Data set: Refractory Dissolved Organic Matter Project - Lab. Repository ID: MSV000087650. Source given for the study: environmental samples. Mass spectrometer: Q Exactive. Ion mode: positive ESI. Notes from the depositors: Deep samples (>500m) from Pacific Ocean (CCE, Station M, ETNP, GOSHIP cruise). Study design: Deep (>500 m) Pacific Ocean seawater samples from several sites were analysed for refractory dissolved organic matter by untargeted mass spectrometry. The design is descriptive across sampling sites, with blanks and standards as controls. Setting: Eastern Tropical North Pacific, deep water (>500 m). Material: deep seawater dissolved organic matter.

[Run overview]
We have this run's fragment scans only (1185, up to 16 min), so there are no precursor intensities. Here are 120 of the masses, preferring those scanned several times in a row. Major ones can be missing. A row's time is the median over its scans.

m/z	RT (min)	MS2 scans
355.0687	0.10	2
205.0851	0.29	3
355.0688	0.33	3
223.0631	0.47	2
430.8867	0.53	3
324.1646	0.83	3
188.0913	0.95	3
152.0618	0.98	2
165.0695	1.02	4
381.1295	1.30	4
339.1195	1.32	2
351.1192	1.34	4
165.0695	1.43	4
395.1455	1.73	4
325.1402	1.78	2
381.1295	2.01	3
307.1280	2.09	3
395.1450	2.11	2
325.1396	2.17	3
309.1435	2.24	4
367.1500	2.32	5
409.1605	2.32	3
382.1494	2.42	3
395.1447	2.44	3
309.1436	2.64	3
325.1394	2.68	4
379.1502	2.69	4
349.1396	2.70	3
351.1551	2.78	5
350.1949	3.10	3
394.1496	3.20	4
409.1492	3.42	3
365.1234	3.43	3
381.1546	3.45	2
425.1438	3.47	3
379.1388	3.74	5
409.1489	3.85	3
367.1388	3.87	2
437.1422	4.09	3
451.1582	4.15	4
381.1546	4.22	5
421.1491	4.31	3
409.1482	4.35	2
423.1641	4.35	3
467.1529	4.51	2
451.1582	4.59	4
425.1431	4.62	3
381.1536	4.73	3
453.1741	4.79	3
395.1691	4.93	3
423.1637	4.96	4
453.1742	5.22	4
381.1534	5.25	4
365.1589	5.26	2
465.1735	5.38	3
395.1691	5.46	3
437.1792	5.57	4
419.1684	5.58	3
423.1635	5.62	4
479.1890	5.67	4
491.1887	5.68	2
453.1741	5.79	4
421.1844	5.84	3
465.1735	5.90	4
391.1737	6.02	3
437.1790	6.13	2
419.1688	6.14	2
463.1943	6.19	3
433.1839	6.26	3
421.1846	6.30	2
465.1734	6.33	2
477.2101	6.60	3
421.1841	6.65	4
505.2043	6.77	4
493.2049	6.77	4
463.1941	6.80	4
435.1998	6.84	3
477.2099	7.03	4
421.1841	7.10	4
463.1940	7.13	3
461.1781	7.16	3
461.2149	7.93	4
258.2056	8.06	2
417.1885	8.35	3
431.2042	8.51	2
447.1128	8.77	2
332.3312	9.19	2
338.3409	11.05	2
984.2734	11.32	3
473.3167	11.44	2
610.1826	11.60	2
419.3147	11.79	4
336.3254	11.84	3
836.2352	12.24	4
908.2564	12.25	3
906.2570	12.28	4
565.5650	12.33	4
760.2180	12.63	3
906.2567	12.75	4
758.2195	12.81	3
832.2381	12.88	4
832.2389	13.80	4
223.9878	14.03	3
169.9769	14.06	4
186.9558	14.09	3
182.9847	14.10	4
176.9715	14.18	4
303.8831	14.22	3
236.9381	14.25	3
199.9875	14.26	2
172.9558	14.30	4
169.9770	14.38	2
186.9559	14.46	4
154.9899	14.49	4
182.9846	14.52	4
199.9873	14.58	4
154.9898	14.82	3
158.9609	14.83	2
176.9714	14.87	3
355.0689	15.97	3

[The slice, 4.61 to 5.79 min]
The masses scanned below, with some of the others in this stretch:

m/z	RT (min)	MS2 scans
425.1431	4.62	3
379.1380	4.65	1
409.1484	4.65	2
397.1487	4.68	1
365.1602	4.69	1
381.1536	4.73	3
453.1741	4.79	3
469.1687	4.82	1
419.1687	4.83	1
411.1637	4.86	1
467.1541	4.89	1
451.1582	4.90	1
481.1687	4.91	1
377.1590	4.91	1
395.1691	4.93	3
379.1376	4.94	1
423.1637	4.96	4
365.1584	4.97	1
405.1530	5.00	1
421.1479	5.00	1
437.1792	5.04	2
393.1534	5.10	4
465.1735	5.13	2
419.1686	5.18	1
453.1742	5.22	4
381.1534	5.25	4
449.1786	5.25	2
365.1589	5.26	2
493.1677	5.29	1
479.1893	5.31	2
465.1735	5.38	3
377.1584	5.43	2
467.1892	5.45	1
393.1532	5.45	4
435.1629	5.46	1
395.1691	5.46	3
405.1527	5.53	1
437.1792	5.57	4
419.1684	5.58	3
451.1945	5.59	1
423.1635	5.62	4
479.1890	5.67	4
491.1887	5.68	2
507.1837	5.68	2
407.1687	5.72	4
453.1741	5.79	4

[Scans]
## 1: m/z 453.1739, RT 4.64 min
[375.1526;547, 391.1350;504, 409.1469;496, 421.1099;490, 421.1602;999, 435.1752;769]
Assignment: Best ion formula, uncertain: C22H29O10+. Another ion of the same compound would help confirm this.

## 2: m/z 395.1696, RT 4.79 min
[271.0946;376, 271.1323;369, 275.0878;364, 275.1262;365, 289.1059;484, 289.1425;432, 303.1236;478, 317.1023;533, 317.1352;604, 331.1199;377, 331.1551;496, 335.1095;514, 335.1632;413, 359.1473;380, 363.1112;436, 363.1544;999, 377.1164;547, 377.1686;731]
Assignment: The ion is C20H27O8+. This scan alone may not settle the call.

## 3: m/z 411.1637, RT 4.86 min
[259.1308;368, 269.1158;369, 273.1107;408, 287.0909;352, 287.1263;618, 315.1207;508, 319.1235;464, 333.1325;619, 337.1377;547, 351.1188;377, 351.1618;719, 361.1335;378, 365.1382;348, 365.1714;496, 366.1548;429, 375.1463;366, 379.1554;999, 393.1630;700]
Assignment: Not annotated.

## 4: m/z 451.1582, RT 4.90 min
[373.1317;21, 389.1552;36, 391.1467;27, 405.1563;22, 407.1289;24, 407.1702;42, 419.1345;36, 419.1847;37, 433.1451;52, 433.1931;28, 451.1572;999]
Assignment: The ion is C22H27O10+. This scan alone may not settle the call.

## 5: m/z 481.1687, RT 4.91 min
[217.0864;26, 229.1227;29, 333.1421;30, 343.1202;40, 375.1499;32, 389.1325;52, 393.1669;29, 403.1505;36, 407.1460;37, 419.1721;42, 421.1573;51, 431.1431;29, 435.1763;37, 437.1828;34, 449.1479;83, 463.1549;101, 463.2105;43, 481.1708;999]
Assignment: No annotation.

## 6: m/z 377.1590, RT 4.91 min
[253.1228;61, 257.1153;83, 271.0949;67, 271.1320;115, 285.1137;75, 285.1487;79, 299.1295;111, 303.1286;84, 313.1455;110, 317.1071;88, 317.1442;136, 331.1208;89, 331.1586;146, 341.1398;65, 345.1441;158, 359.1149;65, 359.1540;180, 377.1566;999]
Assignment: The ion is C20H25O7+. This scan alone may not settle the call.

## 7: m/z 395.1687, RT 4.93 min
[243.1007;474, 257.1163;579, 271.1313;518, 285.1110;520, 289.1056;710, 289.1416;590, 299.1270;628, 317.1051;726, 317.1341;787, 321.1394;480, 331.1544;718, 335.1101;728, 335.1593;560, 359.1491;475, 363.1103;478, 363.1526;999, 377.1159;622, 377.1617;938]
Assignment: Likely formula C20H26O8 ([M+H]+, ion C20H27O8+).

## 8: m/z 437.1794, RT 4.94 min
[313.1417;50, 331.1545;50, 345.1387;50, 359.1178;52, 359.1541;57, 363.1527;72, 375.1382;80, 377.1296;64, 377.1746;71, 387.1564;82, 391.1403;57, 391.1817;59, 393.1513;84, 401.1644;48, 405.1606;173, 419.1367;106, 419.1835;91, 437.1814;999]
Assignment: Best ion formula, uncertain: C22H29O9+. Another ion of the same compound would help confirm this.

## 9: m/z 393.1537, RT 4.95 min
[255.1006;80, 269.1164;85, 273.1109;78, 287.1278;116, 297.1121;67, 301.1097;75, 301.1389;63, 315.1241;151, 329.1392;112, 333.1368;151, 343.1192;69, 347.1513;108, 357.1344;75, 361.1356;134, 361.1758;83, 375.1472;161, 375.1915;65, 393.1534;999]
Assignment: The ion is C20H25O8+. This scan alone may not settle the call.

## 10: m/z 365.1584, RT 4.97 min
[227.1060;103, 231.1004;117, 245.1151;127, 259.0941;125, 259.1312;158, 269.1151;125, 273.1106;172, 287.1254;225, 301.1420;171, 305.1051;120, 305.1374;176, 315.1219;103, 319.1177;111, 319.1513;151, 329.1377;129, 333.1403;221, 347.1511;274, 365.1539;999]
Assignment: Losses from the precursor: 2 H2O to 329.1377, CH2O2 to 319.1513, C2H4O2 to 305.1374, CH2O2 + H2O to 301.1420.

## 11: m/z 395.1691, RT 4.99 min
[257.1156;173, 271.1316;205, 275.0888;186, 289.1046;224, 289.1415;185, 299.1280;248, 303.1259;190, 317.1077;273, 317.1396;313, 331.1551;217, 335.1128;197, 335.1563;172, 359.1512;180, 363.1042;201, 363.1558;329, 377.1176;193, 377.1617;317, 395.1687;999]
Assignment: Best ion formula, uncertain: C20H27O8+. This scan alone may not settle the call.

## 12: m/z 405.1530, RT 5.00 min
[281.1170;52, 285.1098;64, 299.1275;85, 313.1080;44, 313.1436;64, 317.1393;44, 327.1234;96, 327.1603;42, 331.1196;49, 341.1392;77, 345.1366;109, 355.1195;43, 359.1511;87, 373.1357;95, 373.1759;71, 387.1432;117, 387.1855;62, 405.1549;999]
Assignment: Best ion formula, uncertain: C21H25O8+.

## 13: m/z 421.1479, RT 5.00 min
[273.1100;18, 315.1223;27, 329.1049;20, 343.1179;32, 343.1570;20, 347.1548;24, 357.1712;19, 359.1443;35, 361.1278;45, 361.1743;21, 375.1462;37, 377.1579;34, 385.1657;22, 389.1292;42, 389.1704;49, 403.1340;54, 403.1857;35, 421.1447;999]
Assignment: Losses from the precursor: CO2 to 377.1579.

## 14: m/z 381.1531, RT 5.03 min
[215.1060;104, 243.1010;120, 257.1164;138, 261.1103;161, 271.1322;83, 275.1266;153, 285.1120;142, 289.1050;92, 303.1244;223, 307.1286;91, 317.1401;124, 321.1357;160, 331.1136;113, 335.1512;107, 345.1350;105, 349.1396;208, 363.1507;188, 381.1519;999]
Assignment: Likely formula C19H24O8 ([M+H]+, ion C19H25O8+).

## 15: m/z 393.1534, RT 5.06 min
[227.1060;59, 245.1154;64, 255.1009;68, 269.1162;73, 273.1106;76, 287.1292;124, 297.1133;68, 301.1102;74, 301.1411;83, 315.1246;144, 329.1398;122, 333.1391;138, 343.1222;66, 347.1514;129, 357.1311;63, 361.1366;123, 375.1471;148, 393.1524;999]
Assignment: The ion is C20H25O8+. This scan alone may not settle the call.

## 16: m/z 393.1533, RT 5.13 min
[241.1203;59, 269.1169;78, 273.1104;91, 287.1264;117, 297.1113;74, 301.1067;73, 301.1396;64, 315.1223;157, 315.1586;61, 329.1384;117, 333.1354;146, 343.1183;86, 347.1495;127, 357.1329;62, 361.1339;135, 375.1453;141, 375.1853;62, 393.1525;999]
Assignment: Likely formula C20H24O8 ([M+H]+, ion C20H25O8+). Confidence 0.84.
Peak assignments:
241.1203 C16H17O2+
269.1169 C17H17O3+
273.1104 C16H17O4+
287.1264 C17H19O4+
297.1113 C18H17O4+
301.1067 C17H17O5+ (C3H8O3 lost)
315.1223 C18H19O5+ (C2H6O3 lost)
315.1586 C19H23O4+ (CH2O4 lost)
357.1329 C20H21O6+ (2 H2O lost)
393.1525 C20H25O8+ precursor

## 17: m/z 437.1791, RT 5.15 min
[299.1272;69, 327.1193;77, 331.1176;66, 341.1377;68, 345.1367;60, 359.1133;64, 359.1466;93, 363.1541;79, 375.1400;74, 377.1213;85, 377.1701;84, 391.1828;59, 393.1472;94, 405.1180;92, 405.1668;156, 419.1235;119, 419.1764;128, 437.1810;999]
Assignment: Best ion formula, uncertain: C22H29O9+. This scan alone may not settle the call.

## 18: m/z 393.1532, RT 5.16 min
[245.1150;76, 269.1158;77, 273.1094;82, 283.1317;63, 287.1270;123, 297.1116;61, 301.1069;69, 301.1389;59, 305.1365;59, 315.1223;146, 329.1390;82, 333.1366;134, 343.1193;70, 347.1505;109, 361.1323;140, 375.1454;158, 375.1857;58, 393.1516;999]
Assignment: Likely formula C20H24O8 ([M+H]+, ion C20H25O8+). Confidence 0.85.
Peak assignments:
269.1158 C17H17O3+
283.1317 C18H19O3+
287.1270 C17H19O4+
297.1116 C18H17O4+
301.1069 C17H17O5+ (C3H8O3 lost)
305.1365 C17H21O5+ (C3H4O3 lost)
315.1223 C18H19O5+ (C2H6O3 lost)
393.1516 C20H25O8+ precursor

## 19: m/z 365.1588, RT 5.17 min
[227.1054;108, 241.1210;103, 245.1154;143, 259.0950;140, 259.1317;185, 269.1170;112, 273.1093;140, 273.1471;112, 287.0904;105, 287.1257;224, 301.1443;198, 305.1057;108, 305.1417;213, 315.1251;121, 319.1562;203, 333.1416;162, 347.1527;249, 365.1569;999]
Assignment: Likely formula C19H24O7 ([M+H]+, ion C19H25O7+). Confidence 0.97.
Peak assignments:
227.1054 C15H15O2+
241.1210 C16H17O2+
245.1154 C15H17O3+
259.0950 C15H15O4+
259.1317 C16H19O3+
269.1170 C17H17O3+
273.1471 C17H21O3+ (C2H4O4 lost)
287.0904 C16H15O5+
287.1257 C17H19O4+ (C2H6O3 lost)
365.1569 C19H25O7+ precursor

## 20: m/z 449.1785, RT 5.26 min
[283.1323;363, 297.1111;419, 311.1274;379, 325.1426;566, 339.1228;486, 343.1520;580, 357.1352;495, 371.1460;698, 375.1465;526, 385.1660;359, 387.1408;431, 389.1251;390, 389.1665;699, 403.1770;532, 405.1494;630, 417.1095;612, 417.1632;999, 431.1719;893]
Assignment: Best ion formula, uncertain: C23H29O9+. This scan alone may not settle the call.

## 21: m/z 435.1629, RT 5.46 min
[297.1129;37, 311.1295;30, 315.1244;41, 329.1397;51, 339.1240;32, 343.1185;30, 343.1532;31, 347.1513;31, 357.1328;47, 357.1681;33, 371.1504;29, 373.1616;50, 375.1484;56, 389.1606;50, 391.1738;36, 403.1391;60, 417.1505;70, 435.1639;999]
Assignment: Best ion formula, uncertain: C22H27O9+.

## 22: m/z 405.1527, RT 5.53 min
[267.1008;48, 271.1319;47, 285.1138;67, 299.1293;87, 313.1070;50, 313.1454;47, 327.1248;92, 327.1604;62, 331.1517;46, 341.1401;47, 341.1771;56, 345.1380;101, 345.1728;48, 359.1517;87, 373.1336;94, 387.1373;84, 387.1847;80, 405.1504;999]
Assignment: The ion is C21H25O8+. This scan alone may not settle the call.

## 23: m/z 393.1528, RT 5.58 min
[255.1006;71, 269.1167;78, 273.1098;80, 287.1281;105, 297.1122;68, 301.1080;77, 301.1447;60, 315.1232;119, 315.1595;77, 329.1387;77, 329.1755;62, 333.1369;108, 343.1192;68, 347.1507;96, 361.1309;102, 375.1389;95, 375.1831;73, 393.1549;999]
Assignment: The ion is C20H25O8+. This scan alone may not settle the call.

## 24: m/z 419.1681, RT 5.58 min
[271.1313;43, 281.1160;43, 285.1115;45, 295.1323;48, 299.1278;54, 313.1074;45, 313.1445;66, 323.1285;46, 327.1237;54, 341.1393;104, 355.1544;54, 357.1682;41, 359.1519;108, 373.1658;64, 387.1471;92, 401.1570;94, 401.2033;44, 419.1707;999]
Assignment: Best ion formula, uncertain: C22H27O8+.

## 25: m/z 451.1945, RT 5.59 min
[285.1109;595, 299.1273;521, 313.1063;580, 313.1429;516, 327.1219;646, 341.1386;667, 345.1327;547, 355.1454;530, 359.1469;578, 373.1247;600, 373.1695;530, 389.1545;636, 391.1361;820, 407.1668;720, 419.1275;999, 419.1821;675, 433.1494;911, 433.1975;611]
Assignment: Best ion formula, uncertain: C23H31O9+.

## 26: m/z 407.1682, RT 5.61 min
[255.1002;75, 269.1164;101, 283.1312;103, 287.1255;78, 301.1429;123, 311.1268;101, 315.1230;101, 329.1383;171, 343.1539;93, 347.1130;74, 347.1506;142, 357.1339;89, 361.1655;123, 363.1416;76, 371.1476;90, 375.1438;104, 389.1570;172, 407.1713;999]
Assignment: Losses from the precursor: H2O to 389.1570.

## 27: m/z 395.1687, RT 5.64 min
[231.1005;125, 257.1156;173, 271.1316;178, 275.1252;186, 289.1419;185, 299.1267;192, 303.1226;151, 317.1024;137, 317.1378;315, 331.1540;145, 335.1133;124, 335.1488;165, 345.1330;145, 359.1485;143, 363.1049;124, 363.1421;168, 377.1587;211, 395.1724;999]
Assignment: Ranked ion formulas (unconfirmed): C20H27O8+, score 0.89. Top candidate: [M+H]+ of C20H26O8. Under C20H27O8+: assigned ions: 377.1587 C20H25O7+, 363.1421 C19H23O7+, 359.1485 C20H23O6+, 345.1330 C19H21O6+, 335.1488 C18H23O6+, 331.1540 C19H23O5+, 317.1378 C18H21O5+, 303.1226 C17H19O5+, 299.1267 C18H19O4+, 289.1419 C17H21O4+, 271.1316 C17H19O3+, 257.1156 C16H17O3+, 231.1005 C14H15O3+. Losses from the precursor: CH4O to 363.1421.

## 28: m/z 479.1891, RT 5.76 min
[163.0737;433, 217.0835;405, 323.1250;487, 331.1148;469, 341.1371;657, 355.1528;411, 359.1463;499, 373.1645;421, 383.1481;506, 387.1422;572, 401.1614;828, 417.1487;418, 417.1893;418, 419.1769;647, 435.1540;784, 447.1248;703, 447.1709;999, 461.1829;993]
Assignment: Best ion formula, uncertain: C24H31O10+. This scan alone may not settle the call.

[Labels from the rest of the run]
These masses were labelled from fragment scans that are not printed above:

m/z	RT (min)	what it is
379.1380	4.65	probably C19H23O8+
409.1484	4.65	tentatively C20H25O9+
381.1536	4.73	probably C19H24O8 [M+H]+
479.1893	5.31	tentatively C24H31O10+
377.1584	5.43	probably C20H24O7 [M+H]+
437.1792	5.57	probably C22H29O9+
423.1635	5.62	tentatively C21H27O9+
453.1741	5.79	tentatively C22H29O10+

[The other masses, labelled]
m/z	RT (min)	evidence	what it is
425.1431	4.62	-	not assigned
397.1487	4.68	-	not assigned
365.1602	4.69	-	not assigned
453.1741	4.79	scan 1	tentatively C22H29O10+
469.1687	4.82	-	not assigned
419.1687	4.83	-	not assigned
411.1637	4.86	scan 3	not assigned
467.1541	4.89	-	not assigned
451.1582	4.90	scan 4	probably C22H27O10+
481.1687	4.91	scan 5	not assigned
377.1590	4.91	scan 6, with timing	probably [M+H-H2O]+ of the molecule that gives 395.1691 (C20H26O8)
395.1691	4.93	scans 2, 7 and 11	probably C20H26O8 [M+H]+
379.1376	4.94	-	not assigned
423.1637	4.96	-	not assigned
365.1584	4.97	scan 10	not assigned
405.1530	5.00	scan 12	tentatively C21H25O8+
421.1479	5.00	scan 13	not assigned
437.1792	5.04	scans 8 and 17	tentatively C22H29O9+
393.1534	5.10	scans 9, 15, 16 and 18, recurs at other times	probably C20H24O8 [M+H]+ (perhaps background, or a peak's tail)
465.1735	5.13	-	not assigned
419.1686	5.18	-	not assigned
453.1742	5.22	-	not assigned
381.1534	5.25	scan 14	probably C19H24O8 [M+H]+
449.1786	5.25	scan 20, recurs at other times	tentatively C23H29O9+ (perhaps background, or a peak's tail)
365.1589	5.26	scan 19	probably C19H24O7 [M+H]+
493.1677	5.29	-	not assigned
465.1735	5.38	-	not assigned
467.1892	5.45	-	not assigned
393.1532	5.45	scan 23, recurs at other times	probably C20H25O8+ (perhaps background, or a peak's tail)
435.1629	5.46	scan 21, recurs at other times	tentatively C22H27O9+ (perhaps background, or a peak's tail)
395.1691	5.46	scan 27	not assigned
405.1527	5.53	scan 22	probably C21H25O8+
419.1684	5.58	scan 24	tentatively C22H27O8+
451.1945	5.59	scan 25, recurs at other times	tentatively C23H31O9+ (perhaps background, or a peak's tail)
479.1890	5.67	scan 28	tentatively C24H31O10+
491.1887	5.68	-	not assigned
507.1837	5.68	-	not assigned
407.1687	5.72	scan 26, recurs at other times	not assigned (perhaps background, or a peak's tail)

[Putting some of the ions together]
- At 4.93 min, 2 masses probably come from one molecule, C20H26O8: 395.1691 [M+H]+ and 377.1590 [M+H-H2O]+.